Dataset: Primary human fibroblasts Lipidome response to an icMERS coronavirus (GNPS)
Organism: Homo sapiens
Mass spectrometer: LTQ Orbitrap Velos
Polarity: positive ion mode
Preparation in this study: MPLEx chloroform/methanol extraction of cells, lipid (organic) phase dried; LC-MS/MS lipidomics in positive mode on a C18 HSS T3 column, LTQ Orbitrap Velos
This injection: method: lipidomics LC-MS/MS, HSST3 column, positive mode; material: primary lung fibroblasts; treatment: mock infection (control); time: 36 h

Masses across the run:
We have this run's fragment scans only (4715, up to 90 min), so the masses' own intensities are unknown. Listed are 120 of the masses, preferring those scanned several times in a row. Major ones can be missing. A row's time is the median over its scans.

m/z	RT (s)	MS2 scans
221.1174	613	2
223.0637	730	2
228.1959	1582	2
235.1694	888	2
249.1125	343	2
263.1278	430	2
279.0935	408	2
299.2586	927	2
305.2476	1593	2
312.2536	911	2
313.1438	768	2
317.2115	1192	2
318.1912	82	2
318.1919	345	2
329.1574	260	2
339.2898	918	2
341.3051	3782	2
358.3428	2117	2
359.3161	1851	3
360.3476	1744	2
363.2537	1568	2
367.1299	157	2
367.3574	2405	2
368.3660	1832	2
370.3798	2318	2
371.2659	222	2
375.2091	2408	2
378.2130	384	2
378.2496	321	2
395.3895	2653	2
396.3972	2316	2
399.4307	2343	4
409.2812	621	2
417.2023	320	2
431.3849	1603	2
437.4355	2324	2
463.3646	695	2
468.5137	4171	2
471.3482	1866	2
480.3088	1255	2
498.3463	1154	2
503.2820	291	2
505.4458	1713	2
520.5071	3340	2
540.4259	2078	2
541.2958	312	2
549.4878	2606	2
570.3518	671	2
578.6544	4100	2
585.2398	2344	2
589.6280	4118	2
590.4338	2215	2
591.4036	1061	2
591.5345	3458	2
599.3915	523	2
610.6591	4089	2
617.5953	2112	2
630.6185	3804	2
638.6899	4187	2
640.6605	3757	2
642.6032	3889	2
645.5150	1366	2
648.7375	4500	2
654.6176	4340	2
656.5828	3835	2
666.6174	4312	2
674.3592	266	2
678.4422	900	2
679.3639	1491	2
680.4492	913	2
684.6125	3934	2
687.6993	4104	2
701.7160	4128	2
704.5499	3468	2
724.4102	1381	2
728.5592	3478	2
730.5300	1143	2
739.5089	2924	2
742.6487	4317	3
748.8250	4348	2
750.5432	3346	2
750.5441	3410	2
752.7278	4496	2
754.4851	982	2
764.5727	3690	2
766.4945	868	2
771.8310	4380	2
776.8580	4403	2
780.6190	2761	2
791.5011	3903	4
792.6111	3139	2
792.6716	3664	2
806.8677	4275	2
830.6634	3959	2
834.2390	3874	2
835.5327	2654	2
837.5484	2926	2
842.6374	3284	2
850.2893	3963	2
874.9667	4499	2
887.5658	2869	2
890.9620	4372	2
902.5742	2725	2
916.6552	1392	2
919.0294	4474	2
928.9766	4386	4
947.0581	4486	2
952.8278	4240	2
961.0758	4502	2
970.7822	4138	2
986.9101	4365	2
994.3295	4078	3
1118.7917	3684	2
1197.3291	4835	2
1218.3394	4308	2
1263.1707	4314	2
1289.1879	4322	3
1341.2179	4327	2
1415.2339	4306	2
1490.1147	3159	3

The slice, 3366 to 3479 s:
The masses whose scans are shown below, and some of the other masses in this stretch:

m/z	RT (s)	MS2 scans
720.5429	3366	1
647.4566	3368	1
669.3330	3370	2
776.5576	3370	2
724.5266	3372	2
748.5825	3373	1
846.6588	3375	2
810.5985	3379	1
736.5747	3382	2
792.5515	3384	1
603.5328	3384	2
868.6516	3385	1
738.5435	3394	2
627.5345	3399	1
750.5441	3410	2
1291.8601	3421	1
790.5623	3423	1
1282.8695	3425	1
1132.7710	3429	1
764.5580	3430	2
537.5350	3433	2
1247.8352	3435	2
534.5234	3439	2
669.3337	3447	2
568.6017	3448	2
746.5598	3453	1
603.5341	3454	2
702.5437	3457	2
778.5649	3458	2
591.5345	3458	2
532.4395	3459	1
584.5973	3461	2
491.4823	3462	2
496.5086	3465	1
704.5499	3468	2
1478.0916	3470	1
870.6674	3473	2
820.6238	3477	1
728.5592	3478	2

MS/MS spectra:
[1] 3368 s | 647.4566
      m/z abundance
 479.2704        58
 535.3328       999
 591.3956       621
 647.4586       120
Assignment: [M+H]+ of C42H63O3P; probably Irgafos 168, CC(C)(C)c1ccc(OP(Oc2ccc(C(C)(C)C)cc2C(C)(C)C)Oc2ccc(C(C)(C)C)cc2C(C)(C)C)c(C(C)(C)C)c1 or a near isomer.
Fragment ions: 647.4586 = precursor; 591.3956 = C38H56O3P+ (loss of C4H8); 535.3328 = C34H48O3P+; 479.2704 = C30H40O3P+
Structure candidates for C42H63O3P [M+H]+, most likely first: Irgafos 168, CC(C)(C)c1ccc(OP(Oc2ccc(C(C)(C)C)cc2C(C)(C)C)Oc2ccc(C(C)(C)C)cc2C(C)(C)C)c(C(C)(C)C)c1 (0.41); other (0.59)

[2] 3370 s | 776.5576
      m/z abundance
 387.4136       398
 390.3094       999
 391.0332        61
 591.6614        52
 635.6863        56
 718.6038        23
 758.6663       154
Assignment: Ion formula C45H79NO7P+; adduct and structure open. A better scan would help confirm this.

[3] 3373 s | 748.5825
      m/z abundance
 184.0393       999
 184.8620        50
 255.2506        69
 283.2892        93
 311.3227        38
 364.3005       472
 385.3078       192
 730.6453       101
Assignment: Probably PC 33:0, C41H82NO8P, as [M+H]+. A better scan would help confirm this.
Fragment ions: 385.3078 = C26H41O2+; 364.3005 = C26H38N+; 184.0393 = C11H6NO2+

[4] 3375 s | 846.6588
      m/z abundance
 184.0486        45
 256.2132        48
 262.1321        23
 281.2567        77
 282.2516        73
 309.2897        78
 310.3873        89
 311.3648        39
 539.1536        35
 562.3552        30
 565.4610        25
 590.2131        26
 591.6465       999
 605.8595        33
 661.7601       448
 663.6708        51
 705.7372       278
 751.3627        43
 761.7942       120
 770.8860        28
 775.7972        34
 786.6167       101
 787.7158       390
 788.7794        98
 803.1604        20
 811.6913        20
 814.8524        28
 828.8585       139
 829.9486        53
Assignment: Best ion formula, uncertain: C54H88NO6+. A better scan would help confirm this. Some main peaks are unassigned, so the spectrum may be mixed.

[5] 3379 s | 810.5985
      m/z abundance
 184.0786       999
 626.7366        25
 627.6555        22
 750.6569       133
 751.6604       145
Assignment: Ion formula C46H85NO8P+; adduct and structure open. Some main peaks are unassigned, so the spectrum may be mixed.

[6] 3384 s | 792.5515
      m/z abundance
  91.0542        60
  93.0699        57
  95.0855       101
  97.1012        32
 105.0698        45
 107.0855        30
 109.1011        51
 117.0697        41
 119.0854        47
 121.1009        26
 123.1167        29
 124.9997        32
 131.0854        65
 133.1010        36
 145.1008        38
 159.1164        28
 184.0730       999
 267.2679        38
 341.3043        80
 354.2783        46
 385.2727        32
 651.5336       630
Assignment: Best ion formula, uncertain: C45H79NO8P+. Class: Glycerophospholipids. A better scan would help confirm this.
Fragment ions: 651.5336 = C43H71O4+; 341.3043 = C21H41O3+; 184.0730 = C5H15NO4P+; 131.0854 = C10H11+; 119.0854 = C9H11+; 117.0697 = C9H9+; 109.1011 = C8H13+; 105.0698 = C8H9+; 95.0855 = C7H11+; 93.0699 = C7H9+; 91.0542 = C7H7+

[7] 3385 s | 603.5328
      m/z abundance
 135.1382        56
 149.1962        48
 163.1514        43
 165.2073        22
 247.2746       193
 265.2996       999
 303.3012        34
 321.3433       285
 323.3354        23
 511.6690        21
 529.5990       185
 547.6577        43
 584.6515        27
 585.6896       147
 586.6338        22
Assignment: Ion formula C39H71O4+; adduct and structure open. A better scan would help confirm this.

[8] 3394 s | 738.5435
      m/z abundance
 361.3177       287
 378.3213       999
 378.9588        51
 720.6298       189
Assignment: Ion formula C42H77NO7P+; adduct and structure open. A better scan would help confirm this.

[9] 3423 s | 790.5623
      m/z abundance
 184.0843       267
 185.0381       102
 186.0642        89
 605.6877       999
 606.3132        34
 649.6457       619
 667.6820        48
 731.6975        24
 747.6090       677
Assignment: Best ion formula, uncertain: C42H81NO10P+. A better scan would help confirm this. Some main peaks are unassigned, so the spectrum may be mixed.

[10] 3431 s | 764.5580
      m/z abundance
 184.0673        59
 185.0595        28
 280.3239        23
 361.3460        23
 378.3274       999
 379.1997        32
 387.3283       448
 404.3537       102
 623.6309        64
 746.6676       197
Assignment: Best ion formula, uncertain: C44H79NO7P+. A better scan would help confirm this.
Fragment ions: 404.3537 = C26H46NO2+

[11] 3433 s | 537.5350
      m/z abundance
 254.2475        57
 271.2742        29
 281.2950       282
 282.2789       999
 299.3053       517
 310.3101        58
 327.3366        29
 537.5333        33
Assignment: Ion C34H69N2O2+, likely [M+H]+ of C34H68N2O2; structure open.
Fragment ions: 537.5333 = precursor; 310.3101 = C20H40NO+; 299.3053 = C18H39N2O+; 282.2789 = C18H36NO+; 281.2950 = C18H37N2+; 254.2475 = C16H32NO+

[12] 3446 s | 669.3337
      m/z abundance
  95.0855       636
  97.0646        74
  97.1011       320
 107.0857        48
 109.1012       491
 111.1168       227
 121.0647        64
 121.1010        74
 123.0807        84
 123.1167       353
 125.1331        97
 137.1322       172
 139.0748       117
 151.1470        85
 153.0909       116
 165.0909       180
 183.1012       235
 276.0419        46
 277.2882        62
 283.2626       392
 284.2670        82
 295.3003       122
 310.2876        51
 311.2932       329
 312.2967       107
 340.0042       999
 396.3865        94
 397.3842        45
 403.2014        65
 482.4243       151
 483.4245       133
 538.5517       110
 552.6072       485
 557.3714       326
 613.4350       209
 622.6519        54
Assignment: Best ion formula, uncertain: C34H55O9P2+. The call may need more than this one scan.
Fragment ions: 397.3842 = C29H49+; 340.0042 = C17H10O4P2+•; 311.2932 = C20H39O2+; 295.3003 = C20H39O+; 283.2626 = C18H35O2+; 277.2882 = C20H37+; 183.1012 = C10H15O3+; 165.0909 = C10H13O2+; 153.0909 = C9H13O2+; 139.0748 = C8H11O2+; 137.1322 = C10H17+; 125.1331 = C9H17+; 123.1167 = C9H15+; 123.0807 = C8H11O+; 121.1010 = C9H13+; 121.0647 = C8H9O+; 111.1168 = C8H15+; 109.1012 = C8H13+; 107.0857 = C8H11+; 97.1011 = C7H13+; 97.0646 = C6H9O+; 95.0855 = C7H11+

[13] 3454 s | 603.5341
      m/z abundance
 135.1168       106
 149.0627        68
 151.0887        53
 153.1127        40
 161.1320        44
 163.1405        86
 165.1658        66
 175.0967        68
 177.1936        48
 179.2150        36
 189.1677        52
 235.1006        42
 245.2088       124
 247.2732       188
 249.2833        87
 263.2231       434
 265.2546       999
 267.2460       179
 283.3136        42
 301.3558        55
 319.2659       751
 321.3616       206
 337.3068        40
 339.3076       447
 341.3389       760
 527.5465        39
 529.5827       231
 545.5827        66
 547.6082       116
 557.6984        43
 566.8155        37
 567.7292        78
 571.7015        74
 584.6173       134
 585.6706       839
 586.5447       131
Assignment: Best ion formula, uncertain: C39H71O4+.

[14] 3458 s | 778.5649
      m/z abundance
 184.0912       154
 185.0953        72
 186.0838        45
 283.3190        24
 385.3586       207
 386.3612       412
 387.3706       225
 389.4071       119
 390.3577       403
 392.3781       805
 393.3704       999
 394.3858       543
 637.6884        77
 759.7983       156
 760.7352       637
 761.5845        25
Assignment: Best ion formula, uncertain: C45H79NO7P+. The selected precursor is its M+2 isotope peak.

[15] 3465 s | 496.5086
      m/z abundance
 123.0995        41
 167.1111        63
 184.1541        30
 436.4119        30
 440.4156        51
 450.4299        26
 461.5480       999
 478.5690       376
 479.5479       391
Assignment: Likely inorganic or metal-containing ion. A better scan would help confirm this.

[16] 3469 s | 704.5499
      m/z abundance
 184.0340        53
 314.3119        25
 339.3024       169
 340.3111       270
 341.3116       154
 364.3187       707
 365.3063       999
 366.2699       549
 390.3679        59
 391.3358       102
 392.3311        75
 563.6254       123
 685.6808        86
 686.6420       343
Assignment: Best ion formula, uncertain: C39H77NO7P+. The selected precursor is its M+2 isotope peak.

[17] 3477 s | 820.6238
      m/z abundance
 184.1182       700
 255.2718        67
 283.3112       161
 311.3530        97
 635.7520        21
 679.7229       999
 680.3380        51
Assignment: Best ion formula, uncertain: C48H87NO7P+. A better scan would help confirm this. Some main peaks are unassigned, so the spectrum may be mixed.

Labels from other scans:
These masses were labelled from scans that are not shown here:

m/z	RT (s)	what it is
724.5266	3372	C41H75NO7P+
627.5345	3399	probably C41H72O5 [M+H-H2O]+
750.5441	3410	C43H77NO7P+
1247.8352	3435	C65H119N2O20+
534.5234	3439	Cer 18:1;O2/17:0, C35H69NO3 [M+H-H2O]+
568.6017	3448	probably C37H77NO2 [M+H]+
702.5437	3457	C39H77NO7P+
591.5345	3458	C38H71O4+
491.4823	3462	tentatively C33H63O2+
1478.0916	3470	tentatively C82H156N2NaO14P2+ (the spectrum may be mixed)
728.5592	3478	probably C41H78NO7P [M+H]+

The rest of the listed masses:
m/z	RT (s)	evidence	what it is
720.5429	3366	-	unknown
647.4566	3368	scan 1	likely Irgafos 168 or an isomer, C42H63O3P [M+H]+, usually a lab contaminant
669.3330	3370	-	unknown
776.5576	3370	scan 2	probably C45H79NO7P+
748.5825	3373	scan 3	likely PC 33:0, C41H82NO8P [M+H]+
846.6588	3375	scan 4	tentatively C54H88NO6+ (the spectrum may be mixed)
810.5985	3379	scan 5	probably C46H85NO8P+ (the spectrum may be mixed)
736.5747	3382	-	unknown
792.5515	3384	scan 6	tentatively C45H79NO8P+
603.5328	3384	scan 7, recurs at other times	probably C39H71O4+ (perhaps background, or a peak's tail)
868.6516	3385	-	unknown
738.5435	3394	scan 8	probably C42H77NO7P+
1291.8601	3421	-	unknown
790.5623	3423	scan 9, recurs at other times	tentatively C42H81NO10P+ (the spectrum may be mixed) (perhaps background, or a peak's tail)
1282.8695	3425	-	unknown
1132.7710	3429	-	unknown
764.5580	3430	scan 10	tentatively C44H79NO7P+
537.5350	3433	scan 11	probably C34H68N2O2 [M+H]+
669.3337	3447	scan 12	tentatively C34H55O9P2+
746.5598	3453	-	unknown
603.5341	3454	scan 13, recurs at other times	tentatively C39H71O4+ (perhaps background, or a peak's tail)
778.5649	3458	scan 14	perhaps an isotope peak of C45H79NO7P+
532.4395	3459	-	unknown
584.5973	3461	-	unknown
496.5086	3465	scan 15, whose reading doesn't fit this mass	unknown
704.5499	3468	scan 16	perhaps an isotope peak of C39H77NO7P+
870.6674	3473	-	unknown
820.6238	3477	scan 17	tentatively C48H87NO7P+ (the spectrum may be mixed)